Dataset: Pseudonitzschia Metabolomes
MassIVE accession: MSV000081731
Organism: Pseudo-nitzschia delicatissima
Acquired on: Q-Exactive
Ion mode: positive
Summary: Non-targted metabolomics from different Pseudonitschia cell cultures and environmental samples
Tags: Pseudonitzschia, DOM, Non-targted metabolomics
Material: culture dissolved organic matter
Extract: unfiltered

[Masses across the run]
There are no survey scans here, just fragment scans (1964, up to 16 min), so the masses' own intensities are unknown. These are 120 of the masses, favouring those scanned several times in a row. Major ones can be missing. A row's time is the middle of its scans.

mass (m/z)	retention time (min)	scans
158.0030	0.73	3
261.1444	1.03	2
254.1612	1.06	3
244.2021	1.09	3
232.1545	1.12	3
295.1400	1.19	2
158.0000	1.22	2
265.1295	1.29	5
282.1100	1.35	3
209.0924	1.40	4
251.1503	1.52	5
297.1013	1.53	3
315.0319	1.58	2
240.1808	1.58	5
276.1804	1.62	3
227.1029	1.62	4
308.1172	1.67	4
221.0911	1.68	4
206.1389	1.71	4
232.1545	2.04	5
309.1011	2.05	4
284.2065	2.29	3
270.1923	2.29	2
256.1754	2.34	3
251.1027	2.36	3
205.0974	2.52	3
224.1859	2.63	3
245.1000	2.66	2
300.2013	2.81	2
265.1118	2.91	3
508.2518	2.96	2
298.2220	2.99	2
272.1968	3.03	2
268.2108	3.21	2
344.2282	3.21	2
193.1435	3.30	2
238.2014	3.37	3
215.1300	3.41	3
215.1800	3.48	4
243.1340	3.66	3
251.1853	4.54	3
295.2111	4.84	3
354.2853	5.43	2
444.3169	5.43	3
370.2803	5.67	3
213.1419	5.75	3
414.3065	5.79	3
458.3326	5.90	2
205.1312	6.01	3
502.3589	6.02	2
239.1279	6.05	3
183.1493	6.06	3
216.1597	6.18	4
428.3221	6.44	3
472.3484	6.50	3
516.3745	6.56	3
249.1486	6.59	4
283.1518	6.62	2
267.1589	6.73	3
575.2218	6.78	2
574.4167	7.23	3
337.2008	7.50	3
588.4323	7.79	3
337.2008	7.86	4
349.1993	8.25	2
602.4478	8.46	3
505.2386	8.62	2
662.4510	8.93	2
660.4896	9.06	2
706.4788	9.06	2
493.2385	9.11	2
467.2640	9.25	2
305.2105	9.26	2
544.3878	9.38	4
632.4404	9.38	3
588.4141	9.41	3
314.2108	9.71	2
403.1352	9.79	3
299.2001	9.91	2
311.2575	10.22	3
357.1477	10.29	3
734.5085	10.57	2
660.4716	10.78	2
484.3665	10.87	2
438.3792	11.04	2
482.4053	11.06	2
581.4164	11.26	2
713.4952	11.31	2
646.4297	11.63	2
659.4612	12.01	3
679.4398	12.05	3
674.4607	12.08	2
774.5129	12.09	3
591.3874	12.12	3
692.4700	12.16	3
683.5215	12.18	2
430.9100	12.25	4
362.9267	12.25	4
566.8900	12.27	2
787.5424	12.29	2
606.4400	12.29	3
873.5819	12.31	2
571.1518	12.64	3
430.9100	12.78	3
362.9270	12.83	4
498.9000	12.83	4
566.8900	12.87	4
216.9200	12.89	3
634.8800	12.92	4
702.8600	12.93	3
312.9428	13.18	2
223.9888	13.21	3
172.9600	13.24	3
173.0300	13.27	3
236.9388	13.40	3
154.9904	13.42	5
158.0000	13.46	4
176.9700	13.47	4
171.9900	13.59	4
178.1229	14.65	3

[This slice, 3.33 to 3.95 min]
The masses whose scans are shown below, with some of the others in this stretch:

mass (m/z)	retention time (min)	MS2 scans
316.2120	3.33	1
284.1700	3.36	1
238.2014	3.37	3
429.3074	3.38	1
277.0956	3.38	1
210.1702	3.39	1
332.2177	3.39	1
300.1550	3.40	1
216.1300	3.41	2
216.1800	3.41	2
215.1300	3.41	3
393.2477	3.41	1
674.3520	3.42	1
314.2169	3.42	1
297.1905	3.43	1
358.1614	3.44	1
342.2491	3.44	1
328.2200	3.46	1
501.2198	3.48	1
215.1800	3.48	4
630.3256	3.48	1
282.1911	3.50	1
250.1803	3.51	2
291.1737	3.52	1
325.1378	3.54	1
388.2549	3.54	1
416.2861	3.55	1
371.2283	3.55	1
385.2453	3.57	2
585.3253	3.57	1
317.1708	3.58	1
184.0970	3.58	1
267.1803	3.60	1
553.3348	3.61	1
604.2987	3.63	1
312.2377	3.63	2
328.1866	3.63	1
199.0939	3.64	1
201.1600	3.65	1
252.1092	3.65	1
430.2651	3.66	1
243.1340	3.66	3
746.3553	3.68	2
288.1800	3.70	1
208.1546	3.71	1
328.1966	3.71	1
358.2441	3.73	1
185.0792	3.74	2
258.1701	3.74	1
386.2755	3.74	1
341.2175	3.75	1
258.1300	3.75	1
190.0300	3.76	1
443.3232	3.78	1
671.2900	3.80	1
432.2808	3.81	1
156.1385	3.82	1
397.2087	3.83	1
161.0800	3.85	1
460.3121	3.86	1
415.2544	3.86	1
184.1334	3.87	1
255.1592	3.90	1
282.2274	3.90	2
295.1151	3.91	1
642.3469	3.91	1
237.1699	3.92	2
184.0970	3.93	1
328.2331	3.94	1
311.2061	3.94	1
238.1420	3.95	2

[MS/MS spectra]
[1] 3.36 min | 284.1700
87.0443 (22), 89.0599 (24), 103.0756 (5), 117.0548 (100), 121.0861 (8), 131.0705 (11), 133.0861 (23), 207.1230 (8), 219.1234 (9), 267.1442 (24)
[M+NH4]+ of C11H22O7; best candidate, uncertain: COC(=O)COCCOCCOCCOCCO.
Structure candidates for C11H22O7 [M+NH4]+, most likely first:
COC(=O)COCCOCCOCCOCCO (68%)
something else (32%)
Annotated peaks:
m/z 267.1442 C11H23O7+ loss of NH3
m/z 219.1234 C10H19O5+
m/z 207.1230 C9H19O5+ loss of C2H7NO2
m/z 133.0861 C6H13O3+
m/z 131.0705 C6H11O3+
m/z 121.0861 C5H13O3+
m/z 117.0548 C5H9O3+
m/z 103.0756 C5H11O2+
m/z 89.0599 C4H9O2+
m/z 87.0443 C4H7O2+

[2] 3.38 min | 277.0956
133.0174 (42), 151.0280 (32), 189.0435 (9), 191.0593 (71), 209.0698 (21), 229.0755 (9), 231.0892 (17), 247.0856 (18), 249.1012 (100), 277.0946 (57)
Probably not a sample metabolite as such: calcium adduct ion, CaC10H21O6+.

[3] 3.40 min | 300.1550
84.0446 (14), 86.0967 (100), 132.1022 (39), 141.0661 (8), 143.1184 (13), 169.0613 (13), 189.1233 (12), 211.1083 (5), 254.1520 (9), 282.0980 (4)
C13H22N3O5+; most likely C13H21N3O5 as [M+H]+. No structure assigned. Class: Carboxylic acids and derivatives.
Structure candidates for C13H21N3O5 [M+H]+, most likely first:
CC(C)CC(NC(=O)CNC(=O)C1CCC(=O)N1)C(=O)O (in silico) (15%)
something else (85%)
Annotated peaks:
m/z 211.1083 C10H15N2O3+ loss of C3H7NO2
m/z 189.1233 C8H17N2O3+
m/z 169.0613 C7H9N2O3+
m/z 143.1184 C7H15N2O+
m/z 141.0661 C6H9N2O2+
m/z 132.1022 C6H14NO2+
m/z 86.0967 C5H12N+
m/z 84.0446 C4H6NO+

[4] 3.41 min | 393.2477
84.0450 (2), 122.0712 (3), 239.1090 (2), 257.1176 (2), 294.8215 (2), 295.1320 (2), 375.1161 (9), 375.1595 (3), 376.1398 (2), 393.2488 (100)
Ion formula C18H34N4NaO4+; adduct and structure open. This ion alone may not settle the call.

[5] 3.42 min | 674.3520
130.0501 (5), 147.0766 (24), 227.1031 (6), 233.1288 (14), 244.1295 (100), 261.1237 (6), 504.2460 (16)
Tentatively CC(N)C(=O)NC(C(=O)N1CCCC1C(=O)NC(Cc1ccc(O)cc1)C(=O)N1CCCC1C(=O)NC(CCC(N)=O)C(=O)O)C(C)C or a related isomer (C32H47N7O9, [M+H]+).
Annotated peaks:
m/z 504.2460 C24H34N5O7+
m/z 261.1237 C14H17N2O3+
m/z 244.1295 C10H18N3O4+
m/z 233.1288 C13H17N2O2+
m/z 227.1031 C10H15N2O4+
m/z 147.0766 C5H11N2O3+
m/z 130.0501 C5H8NO3+

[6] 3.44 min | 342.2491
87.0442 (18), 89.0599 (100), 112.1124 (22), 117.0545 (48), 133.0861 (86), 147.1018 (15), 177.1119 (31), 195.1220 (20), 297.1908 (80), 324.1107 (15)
Tentative composition C15H36NO7+.
Annotated peaks:
m/z 297.1908 C13H29O7+ loss of C2H7N
m/z 195.1220 C8H19O5+
m/z 177.1119 C8H17O4+
m/z 147.1018 C7H15O3+
m/z 133.0861 C6H13O3+
m/z 117.0545 C5H9O3+
m/z 89.0599 C4H9O2+
m/z 87.0442 C4H7O2+

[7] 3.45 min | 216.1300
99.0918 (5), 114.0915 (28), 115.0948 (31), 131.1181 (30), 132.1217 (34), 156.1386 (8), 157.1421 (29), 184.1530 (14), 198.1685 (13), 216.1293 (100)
Small ions: 156.1386 C9H18NO+.

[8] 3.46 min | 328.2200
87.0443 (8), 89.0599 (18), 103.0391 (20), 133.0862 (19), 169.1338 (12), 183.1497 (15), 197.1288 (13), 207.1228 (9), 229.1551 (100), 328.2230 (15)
Small ions: 133.0862 C6H13O3+, 103.0391 C4H7O3+, 89.0599 C4H9O2+, 87.0443 C4H7O2+. Commonly read as 133.0862 (polyethylene glycol unit), 89.0599 (polyethylene glycol unit), though other structures fit.

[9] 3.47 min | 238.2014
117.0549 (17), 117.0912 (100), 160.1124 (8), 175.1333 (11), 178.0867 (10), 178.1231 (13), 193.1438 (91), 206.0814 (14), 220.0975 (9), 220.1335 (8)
C11H28NO4+; most likely C11H24O4 as [M+NH4]+. No structure assigned. This scan alone may not settle the call.
Annotated peaks:
m/z 193.1438 C9H21O4+ loss of C2H7N
m/z 175.1333 C9H19O3+
m/z 117.0912 C6H13O2+
m/z 117.0549 C5H9O3+

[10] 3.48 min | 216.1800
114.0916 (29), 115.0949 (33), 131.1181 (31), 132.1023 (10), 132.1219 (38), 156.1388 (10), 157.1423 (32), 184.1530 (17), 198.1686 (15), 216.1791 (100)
Neutral losses: H2O to 198.1686, CH4O to 184.1530.

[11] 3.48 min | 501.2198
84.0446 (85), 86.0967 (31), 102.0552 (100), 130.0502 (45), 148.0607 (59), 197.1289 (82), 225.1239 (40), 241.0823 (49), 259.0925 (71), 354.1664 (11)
C21H33N4O10+; most likely C21H32N4O10 as [M+H]+. No structure assigned.
Structure candidates for C21H32N4O10 [M+H]+, most likely first:
CC(C)CC(NC(=O)C1CCC(=O)N1)C(=O)NC(CCC(=O)O)C(=O)NC(CCC(=O)O)C(=O)O (in silico) (13%)
CCC(C)C(NC(=O)C1CCC(=O)N1)C(=O)NC(CCC(=O)O)C(=O)NC(CCC(=O)O)C(=O)O (in silico) (5%)
something else (82%)
Annotated peaks:
m/z 354.1664 C16H24N3O6+
m/z 259.0925 C10H15N2O6+
m/z 241.0823 C10H13N2O5+
m/z 225.1239 C11H17N2O3+
m/z 197.1289 C10H17N2O2+
m/z 148.0607 C5H10NO4+
m/z 130.0502 C5H8NO3+
m/z 102.0552 C4H8NO2+
m/z 86.0967 C5H12N+
m/z 84.0446 C4H6NO+

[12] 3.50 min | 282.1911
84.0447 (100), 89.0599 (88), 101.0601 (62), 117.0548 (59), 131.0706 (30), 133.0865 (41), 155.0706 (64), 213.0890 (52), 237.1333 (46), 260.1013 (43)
Tentative composition C12H28NO6+.
Annotated peaks:
m/z 237.1333 C10H21O6+ loss of C2H7N
m/z 155.0706 C8H11O3+
m/z 133.0865 C6H13O3+
m/z 131.0706 C6H11O3+
m/z 117.0548 C5H9O3+
m/z 101.0601 C5H9O2+
m/z 89.0599 C4H9O2+

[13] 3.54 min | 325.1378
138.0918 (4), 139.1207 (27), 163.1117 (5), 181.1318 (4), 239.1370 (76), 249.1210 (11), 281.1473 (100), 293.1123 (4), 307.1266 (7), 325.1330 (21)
Tentative composition C13H22N2NaO6+.
Annotated peaks:
m/z 307.1266 C13H20N2NaO5+ loss of H2O
m/z 281.1473 C12H22N2NaO4+ loss of CO2
m/z 249.1210 C11H18N2NaO3+ loss of C2H4O3
m/z 239.1370 C10H20N2NaO3+ loss of C3H2O3
m/z 163.1117 C11H15O+
m/z 139.1207 C6H16N2Na+

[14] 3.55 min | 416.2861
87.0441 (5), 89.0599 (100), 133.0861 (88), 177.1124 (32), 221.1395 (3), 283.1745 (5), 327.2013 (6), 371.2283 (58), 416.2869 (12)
C18H42NO9+; most likely C18H38O9 as [M+NH4]+. No structure assigned.
Structure candidates for C18H38O9 [M+NH4]+, most likely first:
3,6,9,12,15,18,21,24-octaoxahexacosan-1-ol, CCOCCOCCOCCOCCOCCOCCOCCOCCO (41%)
something else (59%)
Annotated peaks:
m/z 416.2869 precursor
m/z 371.2283 C16H35O9+ loss of C2H7N
m/z 327.2013 C14H31O8+ loss of C4H11NO
m/z 283.1745 C12H27O7+
m/z 177.1124 C8H17O4+
m/z 133.0861 C6H13O3+
m/z 89.0599 C4H9O2+
m/z 87.0441 C4H7O2+

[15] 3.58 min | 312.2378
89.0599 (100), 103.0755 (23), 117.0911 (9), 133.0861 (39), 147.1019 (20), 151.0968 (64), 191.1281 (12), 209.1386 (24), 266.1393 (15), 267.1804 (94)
C14H34NO6+; most likely C14H30O6 as [M+NH4]+. No structure assigned.
Annotated peaks:
m/z 267.1804 C12H27O6+ loss of C2H7N
m/z 209.1386 C9H21O5+
m/z 151.0968 C6H15O4+
m/z 147.1019 C7H15O3+
m/z 133.0861 C6H13O3+
m/z 117.0911 C6H13O2+
m/z 103.0755 C5H11O2+
m/z 89.0599 C4H9O2+

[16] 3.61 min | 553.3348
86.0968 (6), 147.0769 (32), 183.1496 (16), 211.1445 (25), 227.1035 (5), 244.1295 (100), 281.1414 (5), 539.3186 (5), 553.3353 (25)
Tentatively CC(C)CC(N)C(=O)N1CCCC1C(=O)NC(C(=O)N1CCCC1C(=O)NC(CCC(N)=O)C(=O)O)C(C)C or a related isomer (C26H44N6O7, [M+H]+).
Annotated peaks:
m/z 553.3353 precursor
m/z 539.3186 C25H43N6O7+ loss of CH2
m/z 244.1295 C10H18N3O4+
m/z 211.1445 C11H19N2O2+
m/z 183.1496 C10H19N2O+
m/z 147.0769 C5H11N2O3+
m/z 86.0968 C5H12N+

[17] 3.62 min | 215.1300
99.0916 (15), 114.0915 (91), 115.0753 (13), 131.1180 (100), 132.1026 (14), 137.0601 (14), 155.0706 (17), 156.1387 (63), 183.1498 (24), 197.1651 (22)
Small ions: 155.0706 C8H11O3+, 99.0916 C5H11N2+.

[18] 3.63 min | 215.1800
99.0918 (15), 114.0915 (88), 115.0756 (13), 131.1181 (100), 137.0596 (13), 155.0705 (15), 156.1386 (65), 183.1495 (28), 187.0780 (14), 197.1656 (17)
Unassigned.

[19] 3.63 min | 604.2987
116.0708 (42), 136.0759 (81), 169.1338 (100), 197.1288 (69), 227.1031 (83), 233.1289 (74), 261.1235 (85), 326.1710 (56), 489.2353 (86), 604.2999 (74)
Likely beta-casochemotide-1, CC(C)C(NC(=O)C1CCCN1C(=O)C(N)Cc1ccc(O)cc1)C(=O)NC(CCC(=O)O)C(=O)N1CCCC1C(=O)O or a close isomer (C29H41N5O9, [M+H]+). Class: Polypeptides.
Annotated peaks:
m/z 604.2999 precursor
m/z 489.2353 C24H33N4O7+
m/z 326.1710 C15H24N3O5+
m/z 261.1235 C14H17N2O3+
m/z 233.1289 C13H17N2O2+
m/z 227.1031 C10H15N2O4+
m/z 197.1288 C10H17N2O2+
m/z 169.1338 C9H17N2O+
m/z 136.0759 C8H10NO+
m/z 116.0708 C5H10NO2+

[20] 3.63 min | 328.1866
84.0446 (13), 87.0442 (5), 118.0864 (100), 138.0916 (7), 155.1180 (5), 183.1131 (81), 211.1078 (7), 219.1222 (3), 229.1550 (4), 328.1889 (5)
C15H26N3O5+; most likely C15H25N3O5 as [M+H]+. No structure assigned.
Structure candidates, most likely first:
CC(C)C(NC(=O)C(NC(=O)C1CCC(=O)N1)C(C)C)C(=O)O as [M+H]+ (in silico) (19%)
Glu-Val-Val, CC(C)C(NC(=O)C(NC(=O)C(N)CCC(=O)O)C(C)C)C(=O)O as [M+H-H2O]+ (3%)
something else (78%)
Annotated peaks:
m/z 328.1889 precursor
m/z 229.1550 C11H21N2O3+ loss of C4H5NO2
m/z 211.1078 C10H15N2O3+
m/z 183.1131 C9H15N2O2+
m/z 155.1180 C8H15N2O+
m/z 138.0916 C8H12NO+
m/z 118.0864 C5H12NO2+
m/z 87.0442 C4H7O2+
m/z 84.0446 C4H6NO+

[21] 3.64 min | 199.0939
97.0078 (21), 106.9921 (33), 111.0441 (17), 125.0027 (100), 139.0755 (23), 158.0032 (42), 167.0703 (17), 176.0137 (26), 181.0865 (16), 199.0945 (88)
Unassigned.

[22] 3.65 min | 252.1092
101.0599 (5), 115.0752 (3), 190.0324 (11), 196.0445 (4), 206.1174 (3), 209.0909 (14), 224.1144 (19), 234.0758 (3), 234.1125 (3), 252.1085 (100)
Tentative composition C9H18NO7+. This scan alone may not settle the call.

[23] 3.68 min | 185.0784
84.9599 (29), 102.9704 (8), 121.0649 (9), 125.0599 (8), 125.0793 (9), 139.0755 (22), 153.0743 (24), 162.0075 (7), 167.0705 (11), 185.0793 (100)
Tentative composition C7H14NaO4+. This ion alone may not settle the call.

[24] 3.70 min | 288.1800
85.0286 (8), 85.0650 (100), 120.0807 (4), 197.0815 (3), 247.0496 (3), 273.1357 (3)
Small ions: 85.0650 C5H9O+, 85.0286 C4H5O2+. Candidate ion formulas, none certain: C14H26NO5+ 0.35.

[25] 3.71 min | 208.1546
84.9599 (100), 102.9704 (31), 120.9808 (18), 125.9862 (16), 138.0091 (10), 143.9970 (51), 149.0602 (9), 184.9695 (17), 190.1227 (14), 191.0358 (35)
Tentative composition C9H22NO4+. The call may need more than this one scan. Some main peaks are unassigned, so the spectrum may be mixed.

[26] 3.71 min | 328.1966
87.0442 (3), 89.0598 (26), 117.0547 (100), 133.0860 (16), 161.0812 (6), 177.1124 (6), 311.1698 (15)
Likely COC(=O)COCCOCCOCCOCCOCCO (C13H26O8, [M+NH4]+). Class: Carboxylic acids and derivatives.
Structure candidates for C13H26O8 [M+NH4]+, most likely first:
COC(=O)COCCOCCOCCOCCOCCO (73%)
something else (27%)
Annotated peaks:
m/z 311.1698 C13H27O8+ loss of NH3
m/z 177.1124 C8H17O4+ (piece *CCOCCOCCOCCO)
m/z 161.0812 C7H13O4+
m/z 133.0860 C6H13O3+ (piece *CCOCCOCCO)
m/z 117.0547 C5H9O3+
m/z 89.0598 C4H9O2+ (piece *CCOCCO)

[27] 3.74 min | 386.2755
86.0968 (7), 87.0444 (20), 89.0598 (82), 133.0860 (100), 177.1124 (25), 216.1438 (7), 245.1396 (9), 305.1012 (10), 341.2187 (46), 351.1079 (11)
Tentative composition C17H40NO8+.
Structure candidates for C17H36O8 [M+NH4]+, most likely first:
CC(C)OCCOCCOCCOCCOCCOCCOCCO (34%)
something else (66%)
Annotated peaks:
m/z 341.2187 C15H33O8+ loss of C2H7N
m/z 177.1124 C8H17O4+
m/z 133.0860 C6H13O3+
m/z 89.0598 C4H9O2+
m/z 87.0444 C4H7O2+

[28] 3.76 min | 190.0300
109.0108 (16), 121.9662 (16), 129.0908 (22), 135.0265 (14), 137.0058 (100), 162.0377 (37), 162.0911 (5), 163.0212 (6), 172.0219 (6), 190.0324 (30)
C10H8NOS+; most likely C10H7NOS as [M+H]+. No structure assigned.
Annotated peaks:
m/z 190.0324 precursor
m/z 172.0219 C10H6NS+ loss of H2O
m/z 163.0212 C9H7OS+ loss of HCN
m/z 162.0377 C9H8NS+ loss of CO
m/z 137.0058 C7H5OS+ loss of C3H3N
m/z 135.0265 C8H7S+ loss of C2HNO
m/z 109.0108 C6H5S+ loss of C4H3NO

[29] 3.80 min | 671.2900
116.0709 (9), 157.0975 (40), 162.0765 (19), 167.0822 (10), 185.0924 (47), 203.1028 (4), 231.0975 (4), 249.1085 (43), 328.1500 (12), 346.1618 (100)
Small ions: 167.0822 C8H11N2O2+, 162.0765 C6H12NO4+, 157.0975 C7H13N2O2+, 116.0709 C5H10NO2+.

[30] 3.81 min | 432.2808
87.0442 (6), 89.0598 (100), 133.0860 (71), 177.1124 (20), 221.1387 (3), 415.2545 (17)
Likely Nonaethylene glycol, OCCOCCOCCOCCOCCOCCOCCOCCOCCO (C18H38O10, [M+NH4]+).
Structure candidates for C18H38O10 [M+NH4]+, most likely first:
Nonaethylene glycol, OCCOCCOCCOCCOCCOCCOCCOCCOCCO (88%)
something else (12%)
Annotated peaks:
m/z 415.2545 C18H39O10+ loss of NH3
m/z 177.1124 C8H17O4+ (piece *CCOCCOCCOCCO)
m/z 133.0860 C6H13O3+ (piece *CCOCCOCCO)
m/z 89.0598 C4H9O2+ (piece *CCOCCO)
m/z 87.0442 C4H7O2+

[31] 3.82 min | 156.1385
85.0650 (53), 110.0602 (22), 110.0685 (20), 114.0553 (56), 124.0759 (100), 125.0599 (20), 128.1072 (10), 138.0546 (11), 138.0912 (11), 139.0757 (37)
Tentative composition C9H18NO+.

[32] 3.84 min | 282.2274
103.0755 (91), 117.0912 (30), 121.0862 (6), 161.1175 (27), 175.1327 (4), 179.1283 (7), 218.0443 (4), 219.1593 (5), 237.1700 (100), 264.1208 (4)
C13H32NO5+; most likely C13H28O5 as [M+NH4]+. No structure assigned.
Annotated peaks:
m/z 237.1700 C11H25O5+ loss of C2H7N
m/z 219.1593 C11H23O4+
m/z 179.1283 C8H19O4+
m/z 121.0862 C5H13O3+
m/z 117.0912 C6H13O2+
m/z 103.0755 C5H11O2+

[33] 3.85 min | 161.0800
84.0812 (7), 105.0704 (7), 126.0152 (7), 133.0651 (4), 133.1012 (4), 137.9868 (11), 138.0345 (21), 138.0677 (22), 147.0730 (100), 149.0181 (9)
Small ions: 84.0812 C5H10N+.

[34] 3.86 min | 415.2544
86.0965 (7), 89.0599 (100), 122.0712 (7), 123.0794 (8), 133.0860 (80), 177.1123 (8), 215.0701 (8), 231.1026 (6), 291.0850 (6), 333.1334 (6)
Appears at about the same time as scan 30, and the two masses fit one molecule, C18H38O10, as [M+NH4]+ there and [M+H]+ here. Likely Nonaethylene glycol, OCCOCCOCCOCCOCCOCCOCCOCCOCCO (C18H38O10, [M+H]+). This scan alone may not settle the call.
Structure candidates for C18H38O10 [M+H]+, most likely first:
Nonaethylene glycol, OCCOCCOCCOCCOCCOCCOCCOCCOCCO (77%)
something else (23%)
Annotated peaks:
m/z 177.1123 C8H17O4+ (piece *CCOCCOCCOCCO)
m/z 133.0860 C6H13O3+ (piece *CCOCCOCCO)
m/z 89.0599 C4H9O2+ (piece *CCOCCO)

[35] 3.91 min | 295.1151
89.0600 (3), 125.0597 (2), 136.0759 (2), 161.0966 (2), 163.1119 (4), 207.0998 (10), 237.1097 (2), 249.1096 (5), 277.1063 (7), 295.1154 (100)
Tentative composition C13H20NaO6+.
Annotated peaks:
m/z 295.1154 precursor
m/z 249.1096 C12H18NaO4+ loss of CH2O2
m/z 237.1097 C11H18NaO4+ loss of C2H2O2
m/z 207.0998 C10H16NaO3+ loss of C3H4O3
m/z 163.1119 C11H15O+
m/z 161.0966 C11H13O+
m/z 125.0597 C7H9O2+
m/z 89.0600 C4H9O2+

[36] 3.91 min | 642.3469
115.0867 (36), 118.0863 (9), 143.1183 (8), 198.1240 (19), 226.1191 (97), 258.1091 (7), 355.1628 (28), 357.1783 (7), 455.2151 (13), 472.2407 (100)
C28H48N7O10+; most likely C28H47N7O10 as [M+H]+. No structure assigned.
Structure candidates for C28H47N7O10 [M+H]+, most likely first:
CCC(C)C(NC(=O)CN)C(=O)N1CCCC1C(=O)NC(CCC(N)=O)C(=O)NC(CCC(=O)O)C(=O)NC(C(=O)O)C(C)C (in silico) (10%)
something else (90%)
Annotated peaks:
m/z 472.2407 C20H34N5O8+
m/z 455.2151 C20H31N4O8+
m/z 226.1191 C10H16N3O3+
m/z 198.1240 C9H16N3O2+
m/z 143.1183 C7H15N2O+
m/z 118.0863 C5H12NO2+
m/z 115.0867 C5H11N2O+

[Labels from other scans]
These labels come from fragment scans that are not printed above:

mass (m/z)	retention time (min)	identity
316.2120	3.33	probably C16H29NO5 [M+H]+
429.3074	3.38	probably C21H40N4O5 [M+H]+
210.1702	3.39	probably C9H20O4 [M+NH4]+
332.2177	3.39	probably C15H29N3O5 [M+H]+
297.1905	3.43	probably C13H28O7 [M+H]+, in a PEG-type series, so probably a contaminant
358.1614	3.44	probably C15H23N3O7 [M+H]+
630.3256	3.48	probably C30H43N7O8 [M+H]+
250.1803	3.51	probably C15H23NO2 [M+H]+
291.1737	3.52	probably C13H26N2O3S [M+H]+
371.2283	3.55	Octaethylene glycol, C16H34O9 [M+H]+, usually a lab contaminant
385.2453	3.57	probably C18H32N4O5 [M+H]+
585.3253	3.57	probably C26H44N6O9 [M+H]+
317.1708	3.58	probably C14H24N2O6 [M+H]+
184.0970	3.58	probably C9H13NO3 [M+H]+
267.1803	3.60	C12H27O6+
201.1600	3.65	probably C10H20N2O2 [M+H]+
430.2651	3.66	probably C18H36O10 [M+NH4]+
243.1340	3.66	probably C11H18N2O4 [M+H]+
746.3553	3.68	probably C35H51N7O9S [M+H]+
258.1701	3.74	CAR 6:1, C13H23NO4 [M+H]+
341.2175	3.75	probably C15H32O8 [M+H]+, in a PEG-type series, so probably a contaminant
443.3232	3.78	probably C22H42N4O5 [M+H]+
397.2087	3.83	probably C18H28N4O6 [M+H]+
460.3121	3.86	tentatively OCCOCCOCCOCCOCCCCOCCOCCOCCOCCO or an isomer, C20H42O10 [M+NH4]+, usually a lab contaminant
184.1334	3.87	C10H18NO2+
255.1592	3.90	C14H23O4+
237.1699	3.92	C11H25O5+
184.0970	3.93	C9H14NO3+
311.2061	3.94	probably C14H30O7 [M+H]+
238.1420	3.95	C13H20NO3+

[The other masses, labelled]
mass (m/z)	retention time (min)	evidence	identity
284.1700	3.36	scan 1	tentatively COC(=O)COCCOCCOCCOCCO, C11H22O7 [M+NH4]+, usually a lab contaminant
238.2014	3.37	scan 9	probably C11H24O4 [M+NH4]+
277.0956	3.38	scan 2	probably a calcium adduct ion
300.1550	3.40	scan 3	probably C13H21N3O5 [M+H]+
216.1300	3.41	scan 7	no label
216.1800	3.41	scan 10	no label
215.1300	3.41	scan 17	no label
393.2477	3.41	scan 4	probably C18H34N4NaO4+
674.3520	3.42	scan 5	tentatively CC(N)C(=O)NC(C(=O)N1CCCC1C(=O)NC(Cc1ccc(O)cc1)C(=O)N1CCCC1C(=O)NC(CCC(N)=O)C(=O)O)C(C)C or an isomer, C32H47N7O9 [M+H]+
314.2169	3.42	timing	probably [M+NH4]+ of the molecule that gives 297.1905 (C13H28O7), in a PEG-type series, so probably a contaminant
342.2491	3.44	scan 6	tentatively C15H36NO7+
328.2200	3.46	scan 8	no label
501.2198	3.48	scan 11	probably C21H32N4O10 [M+H]+
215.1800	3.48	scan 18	no label
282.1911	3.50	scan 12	tentatively C12H28NO6+
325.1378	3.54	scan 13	tentatively C13H22N2NaO6+
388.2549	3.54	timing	probably [M+NH4]+ of the molecule that gives 371.2283 (Octaethylene glycol), usually a lab contaminant
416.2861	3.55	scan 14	probably C18H38O9 [M+NH4]+, in a PEG-type series, so probably a contaminant
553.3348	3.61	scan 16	tentatively CC(C)CC(N)C(=O)N1CCCC1C(=O)NC(C(=O)N1CCCC1C(=O)NC(CCC(N)=O)C(=O)O)C(C)C or an isomer, C26H44N6O7 [M+H]+
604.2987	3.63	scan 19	likely beta-casochemotide-1 or an isomer, C29H41N5O9 [M+H]+
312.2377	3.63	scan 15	probably C14H30O6 [M+NH4]+
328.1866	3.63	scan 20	probably C15H25N3O5 [M+H]+
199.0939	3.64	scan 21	no label
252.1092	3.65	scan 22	tentatively C9H18NO7+
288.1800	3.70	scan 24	no label
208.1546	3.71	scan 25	tentatively C9H22NO4+ (the spectrum may be mixed)
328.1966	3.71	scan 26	likely COC(=O)COCCOCCOCCOCCOCCO, C13H26O8 [M+NH4]+, usually a lab contaminant
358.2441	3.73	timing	probably [M+NH4]+ of the molecule that gives 341.2175 (C15H32O8), in a PEG-type series, so probably a contaminant
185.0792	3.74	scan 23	tentatively C7H14NaO4+
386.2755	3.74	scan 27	tentatively C17H40NO8+
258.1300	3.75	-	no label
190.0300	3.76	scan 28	probably C10H7NOS [M+H]+
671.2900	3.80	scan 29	no label
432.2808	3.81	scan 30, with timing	probably [M+NH4]+ of the molecule that gives 415.2544 (likely Nonaethylene glycol), usually a lab contaminant
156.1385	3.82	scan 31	tentatively C9H18NO+
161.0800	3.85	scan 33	no label
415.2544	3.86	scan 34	likely Nonaethylene glycol, C18H38O10 [M+H]+, usually a lab contaminant
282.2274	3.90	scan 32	probably C13H28O5 [M+NH4]+
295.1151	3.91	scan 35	tentatively C13H20NaO6+
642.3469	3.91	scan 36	probably C28H47N7O10 [M+H]+
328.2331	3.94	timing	probably [M+NH4]+ of the molecule that gives 311.2061 (C14H30O7)

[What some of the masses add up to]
- At 3.43 min, 2 masses probably come from one molecule, C13H28O7, in a PEG-type series, so probably a contaminant: 297.1905 [M+H]+ and 314.2169 [M+NH4]+.
- At 3.55 min, 2 masses probably come from one molecule, Octaethylene glycol (C16H34O9), usually a lab contaminant: 371.2283 [M+H]+ and 388.2549 [M+NH4]+.
- At 3.75 min, 2 masses probably come from one molecule, C15H32O8, in a PEG-type series, so probably a contaminant: 341.2175 [M+H]+ and 358.2441 [M+NH4]+.
- At 3.86 min, 2 masses probably come from one molecule, likely Nonaethylene glycol (C18H38O10), usually a lab contaminant: 415.2544 [M+H]+ and 432.2808 [M+NH4]+.
- At 3.94 min, 2 masses probably come from one molecule, C14H30O7: 311.2061 [M+H]+ and 328.2331 [M+NH4]+.